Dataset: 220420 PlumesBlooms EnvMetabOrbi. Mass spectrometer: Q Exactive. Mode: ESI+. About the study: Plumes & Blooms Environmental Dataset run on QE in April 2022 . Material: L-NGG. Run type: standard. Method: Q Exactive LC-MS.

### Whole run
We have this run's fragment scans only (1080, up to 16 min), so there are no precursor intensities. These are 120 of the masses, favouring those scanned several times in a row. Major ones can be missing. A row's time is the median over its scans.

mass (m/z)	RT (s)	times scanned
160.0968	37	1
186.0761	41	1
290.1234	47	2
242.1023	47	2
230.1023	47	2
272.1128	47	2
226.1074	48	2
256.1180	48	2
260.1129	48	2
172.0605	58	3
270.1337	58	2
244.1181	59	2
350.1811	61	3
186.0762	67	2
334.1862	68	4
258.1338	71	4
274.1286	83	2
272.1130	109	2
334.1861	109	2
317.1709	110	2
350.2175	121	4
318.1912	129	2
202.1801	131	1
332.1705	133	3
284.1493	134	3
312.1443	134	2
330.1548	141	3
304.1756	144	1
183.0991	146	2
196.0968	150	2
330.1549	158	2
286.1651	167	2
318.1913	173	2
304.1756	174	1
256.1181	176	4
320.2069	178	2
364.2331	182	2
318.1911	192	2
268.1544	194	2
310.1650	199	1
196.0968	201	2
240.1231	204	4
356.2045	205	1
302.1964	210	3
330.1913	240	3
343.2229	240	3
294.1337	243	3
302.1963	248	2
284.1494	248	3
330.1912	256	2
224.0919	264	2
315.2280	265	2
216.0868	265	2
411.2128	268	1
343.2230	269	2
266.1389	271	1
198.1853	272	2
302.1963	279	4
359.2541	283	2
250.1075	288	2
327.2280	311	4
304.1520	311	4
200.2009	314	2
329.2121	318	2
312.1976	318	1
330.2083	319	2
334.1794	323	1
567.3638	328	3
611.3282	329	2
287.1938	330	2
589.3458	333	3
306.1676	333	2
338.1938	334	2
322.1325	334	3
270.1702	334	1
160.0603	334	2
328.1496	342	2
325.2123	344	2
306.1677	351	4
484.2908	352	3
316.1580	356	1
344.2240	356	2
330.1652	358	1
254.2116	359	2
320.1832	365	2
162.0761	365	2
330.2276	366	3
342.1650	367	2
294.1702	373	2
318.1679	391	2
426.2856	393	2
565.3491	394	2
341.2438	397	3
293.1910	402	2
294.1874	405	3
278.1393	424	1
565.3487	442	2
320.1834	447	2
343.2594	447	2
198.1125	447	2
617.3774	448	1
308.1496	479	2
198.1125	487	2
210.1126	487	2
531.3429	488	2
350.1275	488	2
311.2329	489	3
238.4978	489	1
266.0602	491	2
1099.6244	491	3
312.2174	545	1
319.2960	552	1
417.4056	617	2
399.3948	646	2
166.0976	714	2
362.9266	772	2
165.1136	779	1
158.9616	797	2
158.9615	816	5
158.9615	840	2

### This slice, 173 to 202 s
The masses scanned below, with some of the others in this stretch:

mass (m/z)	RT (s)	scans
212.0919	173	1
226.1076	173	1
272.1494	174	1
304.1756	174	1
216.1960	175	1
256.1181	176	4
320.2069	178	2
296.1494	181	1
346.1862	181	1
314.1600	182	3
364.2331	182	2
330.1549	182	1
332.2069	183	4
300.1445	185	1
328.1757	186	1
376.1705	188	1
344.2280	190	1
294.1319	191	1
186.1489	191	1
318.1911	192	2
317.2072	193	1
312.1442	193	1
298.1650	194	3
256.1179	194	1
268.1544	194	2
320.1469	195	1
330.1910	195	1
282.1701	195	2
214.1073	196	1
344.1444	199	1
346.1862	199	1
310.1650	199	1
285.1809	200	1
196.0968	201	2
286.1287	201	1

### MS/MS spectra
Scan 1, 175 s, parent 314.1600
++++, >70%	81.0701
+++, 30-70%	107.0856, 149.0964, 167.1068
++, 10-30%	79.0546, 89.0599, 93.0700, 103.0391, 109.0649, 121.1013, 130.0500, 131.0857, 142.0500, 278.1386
C15H24NO6+; most likely C15H23NO6 as [M+H]+. No structure assigned.
Assigned peaks:
  79.0546 C6H7+
  81.0701 C6H9+
  89.0599 C4H9O2+
  93.0700 C7H9+
  103.0391 C4H7O3+
  107.0856 C8H11+
  109.0649 C7H9O+
  121.1013 C9H13+
  131.0857 C10H11+
  149.0964 C10H13O+
  167.1068 C10H15O2+
  278.1386 C15H20NO4+ loss of 2 H2O

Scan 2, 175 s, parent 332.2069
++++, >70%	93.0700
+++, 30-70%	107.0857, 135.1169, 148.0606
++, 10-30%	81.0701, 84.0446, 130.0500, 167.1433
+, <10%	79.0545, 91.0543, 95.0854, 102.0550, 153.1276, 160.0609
C16H30NO6+; most likely C16H29NO6 as [M+H]+. No structure assigned. Likely class: Carboxylic acids and derivatives.
Assigned peaks:
  81.0701 C6H9+
  84.0446 C4H6NO+
  91.0543 C7H7+
  93.0700 C7H9+
  102.0550 C4H8NO2+
  107.0857 C8H11+
  135.1169 C10H15+
  148.0606 C5H10NO4+
  153.1276 C10H17O+
  160.0609 C6H10NO4+
  167.1433 C11H19O+

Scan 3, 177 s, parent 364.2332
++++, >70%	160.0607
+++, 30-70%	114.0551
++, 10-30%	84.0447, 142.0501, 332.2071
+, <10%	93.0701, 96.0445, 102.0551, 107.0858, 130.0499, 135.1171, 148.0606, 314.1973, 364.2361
Best ion formula, uncertain: C17H34NO7+. Likely class: Carboxylic acids and derivatives.
Assigned peaks:
  84.0447 C4H6NO+
  114.0551 C5H8NO2+
  160.0607 C6H10NO4+
  332.2071 C16H30NO6+ loss of CH4O
  364.2361 C17H34NO7+ (precursor)

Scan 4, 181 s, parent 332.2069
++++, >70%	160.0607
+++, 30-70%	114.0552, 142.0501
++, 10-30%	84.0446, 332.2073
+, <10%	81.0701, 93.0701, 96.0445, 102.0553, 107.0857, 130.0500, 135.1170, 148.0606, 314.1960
C16H30NO6+; most likely C16H29NO6 as [M+H]+. No structure assigned. Likely class: Carboxylic acids and derivatives.
Assigned peaks:
  84.0446 C4H6NO+
  93.0701 C7H9+
  114.0552 C5H8NO2+
  135.1170 C10H15+
  148.0606 C5H10NO4+
  160.0607 C6H10NO4+
  332.2073 C16H30NO6+ (precursor)

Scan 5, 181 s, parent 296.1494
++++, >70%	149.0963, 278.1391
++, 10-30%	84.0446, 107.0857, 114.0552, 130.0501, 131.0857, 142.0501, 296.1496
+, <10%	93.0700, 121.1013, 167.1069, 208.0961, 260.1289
The ion is C15H22NO5+.
Assigned peaks:
  84.0446 C4H6NO+
  93.0700 C7H9+
  107.0857 C8H11+
  114.0552 C5H8NO2+
  121.1013 C9H13+
  131.0857 C10H11+
  149.0963 C10H13O+
  167.1069 C10H15O2+
  260.1289 C15H18NO3+ loss of 2 H2O
  278.1391 C15H20NO4+ loss of H2O
  296.1496 C15H22NO5+ (precursor)

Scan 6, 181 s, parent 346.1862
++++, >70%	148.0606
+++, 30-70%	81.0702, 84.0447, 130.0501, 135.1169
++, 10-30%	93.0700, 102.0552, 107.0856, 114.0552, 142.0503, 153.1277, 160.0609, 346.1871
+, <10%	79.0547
The ion is C16H28NO7+. Likely class: Carboxylic acids and derivatives.
Assigned peaks:
  79.0547 C6H7+
  81.0702 C6H9+
  84.0447 C4H6NO+
  93.0700 C7H9+
  102.0552 C4H8NO2+
  107.0856 C8H11+
  114.0552 C5H8NO2+
  135.1169 C10H15+
  148.0606 C5H10NO4+
  153.1277 C10H17O+
  160.0609 C6H10NO4+
  346.1871 C16H28NO7+ (precursor)

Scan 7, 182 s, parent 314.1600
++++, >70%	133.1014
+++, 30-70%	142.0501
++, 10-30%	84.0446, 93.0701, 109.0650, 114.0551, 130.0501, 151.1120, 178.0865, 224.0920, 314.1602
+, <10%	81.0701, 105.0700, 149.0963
The ion is C15H24NO6+. Likely class: Carboxylic acids and derivatives.
Assigned peaks:
  81.0701 C6H9+
  84.0446 C4H6NO+
  93.0701 C7H9+
  105.0700 C8H9+
  109.0650 C7H9O+
  114.0551 C5H8NO2+
  133.1014 C10H13+
  149.0963 C10H13O+
  151.1120 C10H15O+
  178.0865 C10H12NO2+
  224.0920 C11H14NO4+ loss of C4H10O2
  314.1602 C15H24NO6+ (precursor)

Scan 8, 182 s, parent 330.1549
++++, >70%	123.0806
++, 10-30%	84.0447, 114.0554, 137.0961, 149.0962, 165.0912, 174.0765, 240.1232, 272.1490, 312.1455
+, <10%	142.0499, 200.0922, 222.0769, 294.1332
Best ion formula, uncertain: C15H24NO7+.
Assigned peaks:
  84.0447 C4H6NO+
  114.0554 C5H8NO2+
  123.0806 C8H11O+
  137.0961 C9H13O+
  149.0962 C10H13O+
  165.0912 C10H13O2+
  174.0765 C7H12NO4+
  200.0922 C9H14NO4+
  240.1232 C12H18NO4+ loss of C3H6O3
  272.1490 C13H22NO5+ loss of C2H2O2
  294.1332 C15H20NO5+ loss of 2 H2O
  312.1455 C15H22NO6+ loss of H2O

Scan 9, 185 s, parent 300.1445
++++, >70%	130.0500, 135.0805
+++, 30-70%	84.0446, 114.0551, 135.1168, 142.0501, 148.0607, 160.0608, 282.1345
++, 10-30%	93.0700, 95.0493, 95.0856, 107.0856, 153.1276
The ion is C14H22NO6+. Likely class: Carboxylic acids and derivatives.
Assigned peaks:
  84.0446 C4H6NO+
  93.0700 C7H9+
  95.0493 C6H7O+
  95.0856 C7H11+
  107.0856 C8H11+
  114.0551 C5H8NO2+
  135.0805 C9H11O+
  135.1168 C10H15+
  148.0607 C5H10NO4+
  153.1276 C10H17O+
  160.0608 C6H10NO4+
  282.1345 C14H20NO5+ loss of H2O

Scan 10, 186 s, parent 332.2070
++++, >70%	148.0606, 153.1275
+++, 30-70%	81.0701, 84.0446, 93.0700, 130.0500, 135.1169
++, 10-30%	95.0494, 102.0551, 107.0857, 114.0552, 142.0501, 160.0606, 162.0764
C16H30NO6+; most likely C16H29NO6 as [M+H]+. No structure assigned. Likely class: Carboxylic acids and derivatives.
Assigned peaks:
  81.0701 C6H9+
  84.0446 C4H6NO+
  93.0700 C7H9+
  95.0494 C6H7O+
  102.0551 C4H8NO2+
  107.0857 C8H11+
  114.0552 C5H8NO2+
  135.1169 C10H15+
  148.0606 C5H10NO4+
  153.1275 C10H17O+
  160.0606 C6H10NO4+
  162.0764 C6H12NO4+

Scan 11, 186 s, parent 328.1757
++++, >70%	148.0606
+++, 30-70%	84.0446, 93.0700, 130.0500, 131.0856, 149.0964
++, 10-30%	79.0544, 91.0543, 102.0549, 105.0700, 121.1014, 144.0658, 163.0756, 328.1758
The ion is C16H26NO6+.
Assigned peaks:
  79.0544 C6H7+
  84.0446 C4H6NO+
  91.0543 C7H7+
  93.0700 C7H9+
  102.0549 C4H8NO2+
  105.0700 C8H9+
  121.1014 C9H13+
  131.0856 C10H11+
  144.0658 C6H10NO3+
  148.0606 C5H10NO4+
  149.0964 C10H13O+
  163.0756 C10H11O2+
  328.1758 C16H26NO6+ (precursor)

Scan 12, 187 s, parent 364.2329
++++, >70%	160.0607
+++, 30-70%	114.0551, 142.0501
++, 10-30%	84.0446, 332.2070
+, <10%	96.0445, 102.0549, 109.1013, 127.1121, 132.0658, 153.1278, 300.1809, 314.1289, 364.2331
Best ion formula, uncertain: C17H34NO7+. Likely class: Carboxylic acids and derivatives.
Assigned peaks:
  84.0446 C4H6NO+
  109.1013 C8H13+
  114.0551 C5H8NO2+
  127.1121 C8H15O+
  160.0607 C6H10NO4+
  300.1809 C15H26NO5+
  332.2070 C16H30NO6+ loss of CH4O
  364.2331 C17H34NO7+ (precursor)

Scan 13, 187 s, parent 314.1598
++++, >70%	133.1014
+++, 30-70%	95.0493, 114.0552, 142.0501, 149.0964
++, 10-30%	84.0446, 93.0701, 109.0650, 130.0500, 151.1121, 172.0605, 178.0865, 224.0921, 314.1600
The ion is C15H24NO6+. Likely class: Carboxylic acids and derivatives.
Assigned peaks:
  84.0446 C4H6NO+
  93.0701 C7H9+
  95.0493 C6H7O+
  109.0650 C7H9O+
  114.0552 C5H8NO2+
  133.1014 C10H13+
  149.0964 C10H13O+
  151.1121 C10H15O+
  172.0605 C7H10NO4+
  178.0865 C10H12NO2+
  224.0921 C11H14NO4+ loss of C4H10O2
  314.1600 C15H24NO6+ (precursor)

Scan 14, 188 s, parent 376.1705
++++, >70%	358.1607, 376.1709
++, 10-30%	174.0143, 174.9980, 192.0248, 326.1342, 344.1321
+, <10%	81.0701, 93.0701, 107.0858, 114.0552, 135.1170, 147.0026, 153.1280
Losses from the precursor: H2O to 358.1607. Fragments with one fitting formula: 135.1170 C10H15+.

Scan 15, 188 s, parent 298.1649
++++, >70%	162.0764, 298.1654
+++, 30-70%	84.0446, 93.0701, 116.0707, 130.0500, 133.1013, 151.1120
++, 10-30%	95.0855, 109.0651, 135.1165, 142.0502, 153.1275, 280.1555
The ion is C15H24NO5+. Likely class: Carboxylic acids and derivatives.
Assigned peaks:
  84.0446 C4H6NO+
  93.0701 C7H9+
  95.0855 C7H11+
  109.0651 C7H9O+
  116.0707 C5H10NO2+
  133.1013 C10H13+
  135.1165 C10H15+
  151.1120 C10H15O+
  153.1275 C10H17O+
  162.0764 C6H12NO4+
  280.1555 C15H22NO4+ loss of H2O
  298.1654 C15H24NO5+ (precursor)

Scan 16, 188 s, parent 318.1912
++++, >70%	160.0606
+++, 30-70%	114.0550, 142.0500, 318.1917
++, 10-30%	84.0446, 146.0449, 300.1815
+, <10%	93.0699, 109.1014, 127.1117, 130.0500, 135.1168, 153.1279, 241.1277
C15H28NO6+; most likely C15H27NO6 as [M+H]+. No structure assigned.
Assigned peaks:
  84.0446 C4H6NO+
  93.0699 C7H9+
  109.1014 C8H13+
  114.0550 C5H8NO2+
  127.1117 C8H15O+
  135.1168 C10H15+
  146.0449 C5H8NO4+
  153.1279 C10H17O+
  160.0606 C6H10NO4+
  300.1815 C15H26NO5+ loss of H2O
  318.1917 C15H28NO6+ (precursor)

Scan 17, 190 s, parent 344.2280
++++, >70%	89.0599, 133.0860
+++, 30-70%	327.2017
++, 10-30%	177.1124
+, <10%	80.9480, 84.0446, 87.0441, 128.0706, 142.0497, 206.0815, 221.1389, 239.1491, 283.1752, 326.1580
C14H30O8, seen as [M+NH4]+; assigned to heptaethylene glycol, OCCOCCOCCOCCOCCOCCOCCO. Likely class: Organooxygen compounds.
Chance of each structure for C14H30O8 [M+NH4]+:
  heptaethylene glycol, OCCOCCOCCOCCOCCOCCOCCO, p=95%
  none of these, p=5%
Assigned peaks:
  87.0441 C4H7O2+
  89.0599 C4H9O2+
  133.0860 C6H13O3+
  177.1124 C8H17O4+
  327.2017 C14H31O8+ loss of NH3

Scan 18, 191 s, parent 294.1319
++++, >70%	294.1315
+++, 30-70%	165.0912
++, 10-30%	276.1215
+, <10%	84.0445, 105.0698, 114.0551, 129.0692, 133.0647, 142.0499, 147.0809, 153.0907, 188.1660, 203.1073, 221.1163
Losses from the precursor: H2O to 276.1215. Fragments with one fitting formula: 105.0698 C8H9+. Formula candidates: C13H21NNaO5+, score 0.43.

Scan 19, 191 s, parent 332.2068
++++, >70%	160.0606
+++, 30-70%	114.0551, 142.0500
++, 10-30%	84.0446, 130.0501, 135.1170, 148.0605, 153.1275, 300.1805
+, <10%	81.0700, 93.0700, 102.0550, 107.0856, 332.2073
C16H30NO6+; most likely C16H29NO6 as [M+H]+. No structure assigned. Likely class: Carboxylic acids and derivatives.
Assigned peaks:
  84.0446 C4H6NO+
  93.0700 C7H9+
  102.0550 C4H8NO2+
  107.0856 C8H11+
  114.0551 C5H8NO2+
  135.1170 C10H15+
  148.0605 C5H10NO4+
  153.1275 C10H17O+
  160.0606 C6H10NO4+
  300.1805 C15H26NO5+ loss of CH4O
  332.2073 C16H30NO6+ (precursor)

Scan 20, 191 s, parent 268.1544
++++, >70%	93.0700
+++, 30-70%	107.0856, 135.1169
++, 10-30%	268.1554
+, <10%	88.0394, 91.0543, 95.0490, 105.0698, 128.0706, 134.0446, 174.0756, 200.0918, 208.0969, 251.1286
The ion is C14H22NO4+. Likely class: Carboxylic acids and derivatives.
Assigned peaks:
  91.0543 C7H7+
  93.0700 C7H9+
  107.0856 C8H11+
  128.0706 C6H10NO2+
  134.0446 C4H8NO4+
  135.1169 C10H15+
  174.0756 C7H12NO4+ loss of C7H10
  200.0918 C9H14NO4+ loss of C5H8
  268.1554 C14H22NO4+ (precursor)

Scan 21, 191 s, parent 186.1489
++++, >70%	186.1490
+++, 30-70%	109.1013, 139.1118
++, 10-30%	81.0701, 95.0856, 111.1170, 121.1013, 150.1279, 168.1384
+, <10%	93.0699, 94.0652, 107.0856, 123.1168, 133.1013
The ion is C10H20NO2+.
Assigned peaks:
  81.0701 C6H9+
  93.0699 C7H9+
  94.0652 C6H8N+
  95.0856 C7H11+ loss of C3H9NO2
  107.0856 C8H11+
  109.1013 C8H13+ loss of C2H7NO2
  111.1170 C8H15+ loss of C2H5NO2
  121.1013 C9H13+
  123.1168 C9H15+ loss of CH5NO2
  133.1013 C10H13+ loss of 2 H2O + NH3
  139.1118 C9H15O+ loss of CH5NO
  150.1279 C10H16N+ loss of 2 H2O
  168.1384 C10H18NO+ loss of H2O
  186.1490 C10H20NO2+ (precursor)

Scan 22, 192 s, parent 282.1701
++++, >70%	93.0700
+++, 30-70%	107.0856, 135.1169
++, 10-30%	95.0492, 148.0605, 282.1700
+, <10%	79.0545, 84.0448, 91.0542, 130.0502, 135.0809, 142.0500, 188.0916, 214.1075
The ion is C15H24NO4+.
Assigned peaks:
  79.0545 C6H7+
  84.0448 C4H6NO+
  91.0542 C7H7+
  93.0700 C7H9+
  95.0492 C6H7O+
  107.0856 C8H11+
  135.0809 C9H11O+
  135.1169 C10H15+
  148.0605 C5H10NO4+
  188.0916 C8H14NO4+ loss of C7H10
  214.1075 C10H16NO4+ loss of C5H8
  282.1700 C15H24NO4+ (precursor)

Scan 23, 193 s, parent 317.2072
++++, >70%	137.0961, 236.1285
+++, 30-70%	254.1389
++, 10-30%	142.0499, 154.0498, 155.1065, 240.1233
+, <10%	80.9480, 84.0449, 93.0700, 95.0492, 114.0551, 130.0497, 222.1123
Ion C15H29N2O5+; neutral C15H28N2O5, RDBE 3; structure open.
Assigned peaks:
  84.0449 C4H6NO+
  93.0700 C7H9+
  95.0492 C6H7O+
  137.0961 C9H13O+
  154.0498 C7H8NO3+
  155.1065 C9H15O2+
  222.1123 C12H16NO3+
  236.1285 C13H18NO3+
  240.1233 C12H18NO4+
  254.1389 C13H20NO4+

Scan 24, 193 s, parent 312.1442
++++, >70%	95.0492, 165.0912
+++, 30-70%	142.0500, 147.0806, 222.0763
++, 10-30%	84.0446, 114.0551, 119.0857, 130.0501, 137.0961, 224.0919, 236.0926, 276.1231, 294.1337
The ion is C15H22NO6+. Likely class: Carboxylic acids and derivatives.
Assigned peaks:
  84.0446 C4H6NO+
  95.0492 C6H7O+
  114.0551 C5H8NO2+
  119.0857 C9H11+
  137.0961 C9H13O+
  147.0806 C10H11O+
  165.0912 C10H13O2+
  222.0763 C11H12NO4+ loss of C4H10O2
  224.0919 C11H14NO4+ loss of C4H8O2
  236.0926 C12H14NO4+ loss of C3H8O2
  276.1231 C15H18NO4+ loss of 2 H2O
  294.1337 C15H20NO5+ loss of H2O

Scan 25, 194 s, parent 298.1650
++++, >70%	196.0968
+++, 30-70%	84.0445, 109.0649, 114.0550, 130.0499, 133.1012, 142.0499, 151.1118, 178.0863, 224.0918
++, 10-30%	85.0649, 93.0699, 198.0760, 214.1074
The ion is C15H24NO5+. Likely class: Carboxylic acids and derivatives.
Assigned peaks:
  84.0445 C4H6NO+
  85.0649 C5H9O+
  93.0699 C7H9+
  109.0649 C7H9O+
  114.0550 C5H8NO2+
  133.1012 C10H13+
  151.1118 C10H15O+
  178.0863 C10H12NO2+
  196.0968 C10H14NO3+
  198.0760 C9H12NO4+
  214.1074 C10H16NO4+ loss of C5H8O
  224.0918 C11H14NO4+ loss of C4H10O

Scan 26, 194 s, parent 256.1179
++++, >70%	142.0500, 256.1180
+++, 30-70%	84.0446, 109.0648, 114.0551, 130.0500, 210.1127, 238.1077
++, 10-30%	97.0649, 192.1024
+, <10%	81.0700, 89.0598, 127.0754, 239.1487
C12H18NO5+; most likely C12H17NO5 as [M+H]+. No structure assigned. Likely class: Carboxylic acids and derivatives.
Assigned peaks:
  81.0700 C6H9+
  84.0446 C4H6NO+
  89.0598 C4H9O2+
  97.0649 C6H9O+
  109.0648 C7H9O+
  114.0551 C5H8NO2+
  127.0754 C7H11O2+
  192.1024 C11H14NO2+ loss of CH2O2 + H2O
  210.1127 C11H16NO3+ loss of CH2O2
  238.1077 C12H16NO4+ loss of H2O
  256.1180 C12H18NO5+ (precursor)

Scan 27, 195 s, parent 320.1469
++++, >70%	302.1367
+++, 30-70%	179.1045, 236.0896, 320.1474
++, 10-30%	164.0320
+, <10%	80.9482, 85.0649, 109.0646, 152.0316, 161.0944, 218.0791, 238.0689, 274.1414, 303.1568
Best ion formula, uncertain: C15H23NNaO5+.
Assigned peaks:
  164.0320 C6H7NNaO3+
  179.1045 C9H16NaO2+
  236.0896 C10H15NNaO4+ loss of C5H8O
  238.0689 C9H13NNaO5+ loss of C6H10
  302.1367 C15H21NNaO4+ loss of H2O
  320.1474 C15H23NNaO5+ (precursor)

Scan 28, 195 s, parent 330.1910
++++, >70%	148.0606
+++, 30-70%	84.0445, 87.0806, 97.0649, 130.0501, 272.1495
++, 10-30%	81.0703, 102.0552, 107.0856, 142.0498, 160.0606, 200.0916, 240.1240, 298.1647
C16H28NO6+; most likely C16H27NO6 as [M+H]+. No structure assigned. Likely class: Carboxylic acids and derivatives.
Assigned peaks:
  81.0703 C6H9+
  84.0445 C4H6NO+
  87.0806 C5H11O+
  97.0649 C6H9O+
  102.0552 C4H8NO2+
  107.0856 C8H11+
  148.0606 C5H10NO4+
  160.0606 C6H10NO4+
  200.0916 C9H14NO4+
  240.1240 C12H18NO4+ loss of C4H10O2
  272.1495 C13H22NO5+ loss of C3H6O
  298.1647 C15H24NO5+ loss of CH4O

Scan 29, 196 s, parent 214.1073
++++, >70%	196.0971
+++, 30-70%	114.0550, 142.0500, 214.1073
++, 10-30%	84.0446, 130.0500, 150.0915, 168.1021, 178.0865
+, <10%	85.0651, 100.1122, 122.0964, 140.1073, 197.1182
The ion is C10H16NO4+. Likely class: Carboxylic acids and derivatives.
Assigned peaks:
  84.0446 C4H6NO+
  85.0651 C5H9O+
  100.1122 C6H14N+
  114.0550 C5H8NO2+
  122.0964 C8H12N+ loss of C2H4O4
  140.1073 C8H14NO+ loss of C2H2O3
  150.0915 C9H12NO+ loss of CH2O2 + H2O
  168.1021 C9H14NO2+ loss of CH2O2
  178.0865 C10H12NO2+ loss of 2 H2O
  196.0971 C10H14NO3+ loss of H2O
  214.1073 C10H16NO4+ (precursor)

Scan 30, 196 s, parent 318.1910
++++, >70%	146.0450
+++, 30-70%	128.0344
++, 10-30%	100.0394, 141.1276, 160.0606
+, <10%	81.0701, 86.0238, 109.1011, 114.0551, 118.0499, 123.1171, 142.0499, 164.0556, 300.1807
C15H28NO6+; most likely C15H27NO6 as [M+H]+. No structure assigned. Likely class: Carboxylic acids and derivatives.
Assigned peaks:
  81.0701 C6H9+
  86.0238 C3H4NO2+
  100.0394 C4H6NO2+
  109.1011 C8H13+
  114.0551 C5H8NO2+
  118.0499 C4H8NO3+
  123.1171 C9H15+
  128.0344 C5H6NO3+
  141.1276 C9H17O+
  146.0450 C5H8NO4+
  160.0606 C6H10NO4+
  164.0556 C5H10NO5+
  300.1807 C15H26NO5+ loss of H2O

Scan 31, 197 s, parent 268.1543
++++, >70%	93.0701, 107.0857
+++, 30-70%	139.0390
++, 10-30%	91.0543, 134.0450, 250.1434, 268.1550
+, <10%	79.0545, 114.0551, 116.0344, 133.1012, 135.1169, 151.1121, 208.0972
The ion is C14H22NO4+. Likely class: Carboxylic acids and derivatives.
Assigned peaks:
  79.0545 C6H7+
  91.0543 C7H7+
  93.0701 C7H9+
  107.0857 C8H11+
  114.0551 C5H8NO2+
  116.0344 C4H6NO3+
  133.1012 C10H13+
  134.0450 C4H8NO4+
  135.1169 C10H15+
  139.0390 C7H7O3+
  151.1121 C10H15O+
  208.0972 C11H14NO3+ loss of C3H8O
  250.1434 C14H20NO3+ loss of H2O
  268.1550 C14H22NO4+ (precursor)

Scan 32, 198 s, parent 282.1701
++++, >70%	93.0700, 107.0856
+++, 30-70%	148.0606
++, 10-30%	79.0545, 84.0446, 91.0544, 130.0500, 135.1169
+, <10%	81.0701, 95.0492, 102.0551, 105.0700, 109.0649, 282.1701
The ion is C15H24NO4+.
Assigned peaks:
  79.0545 C6H7+
  84.0446 C4H6NO+
  91.0544 C7H7+
  93.0700 C7H9+
  102.0551 C4H8NO2+
  107.0856 C8H11+
  135.1169 C10H15+
  148.0606 C5H10NO4+
  282.1701 C15H24NO4+ (precursor)

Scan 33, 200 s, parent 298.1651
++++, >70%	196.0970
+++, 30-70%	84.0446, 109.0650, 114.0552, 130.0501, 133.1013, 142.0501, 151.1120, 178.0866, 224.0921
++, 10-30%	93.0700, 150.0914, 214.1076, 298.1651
The ion is C15H24NO5+. Likely class: Carboxylic acids and derivatives.
Assigned peaks:
  84.0446 C4H6NO+
  93.0700 C7H9+
  109.0650 C7H9O+
  114.0552 C5H8NO2+
  133.1013 C10H13+
  150.0914 C9H12NO+
  151.1120 C10H15O+
  178.0866 C10H12NO2+
  196.0970 C10H14NO3+
  214.1076 C10H16NO4+ loss of C5H8O
  224.0921 C11H14NO4+ loss of C4H10O
  298.1651 C15H24NO5+ (precursor)

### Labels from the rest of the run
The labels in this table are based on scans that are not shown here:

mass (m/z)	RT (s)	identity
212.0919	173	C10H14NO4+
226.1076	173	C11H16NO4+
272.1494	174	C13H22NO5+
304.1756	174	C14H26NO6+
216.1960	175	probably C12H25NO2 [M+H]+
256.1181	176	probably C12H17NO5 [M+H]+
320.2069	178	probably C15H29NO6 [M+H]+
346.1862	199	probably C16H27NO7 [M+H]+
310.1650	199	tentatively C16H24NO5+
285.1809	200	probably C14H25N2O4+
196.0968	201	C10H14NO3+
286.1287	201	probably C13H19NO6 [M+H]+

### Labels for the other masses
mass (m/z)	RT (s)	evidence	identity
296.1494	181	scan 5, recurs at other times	C15H22NO5+ (perhaps background, or a peak's tail)
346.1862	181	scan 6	C16H28NO7+
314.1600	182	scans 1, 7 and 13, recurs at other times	probably C15H23NO6 [M+H]+ (perhaps background, or a peak's tail)
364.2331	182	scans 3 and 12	tentatively C17H34NO7+
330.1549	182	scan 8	tentatively C15H24NO7+
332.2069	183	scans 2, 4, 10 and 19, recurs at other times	probably C16H29NO6 [M+H]+ (perhaps background, or a peak's tail)
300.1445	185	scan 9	C14H22NO6+
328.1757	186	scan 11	C16H26NO6+
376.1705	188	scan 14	unassigned
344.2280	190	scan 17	heptaethylene glycol, C14H30O8 [M+NH4]+, usually a lab contaminant
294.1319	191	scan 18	unassigned
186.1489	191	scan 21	C10H20NO2+
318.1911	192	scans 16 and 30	probably C15H27NO6 [M+H]+
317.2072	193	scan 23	C15H29N2O5+
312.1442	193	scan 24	C15H22NO6+
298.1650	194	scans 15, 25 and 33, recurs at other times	C15H24NO5+ (perhaps background, or a peak's tail)
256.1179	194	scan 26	probably C12H17NO5 [M+H]+
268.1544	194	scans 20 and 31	C14H22NO4+
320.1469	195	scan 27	tentatively C15H23NNaO5+
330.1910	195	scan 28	probably C16H27NO6 [M+H]+
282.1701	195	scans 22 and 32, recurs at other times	C15H24NO4+ (perhaps background, or a peak's tail)
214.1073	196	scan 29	C10H16NO4+
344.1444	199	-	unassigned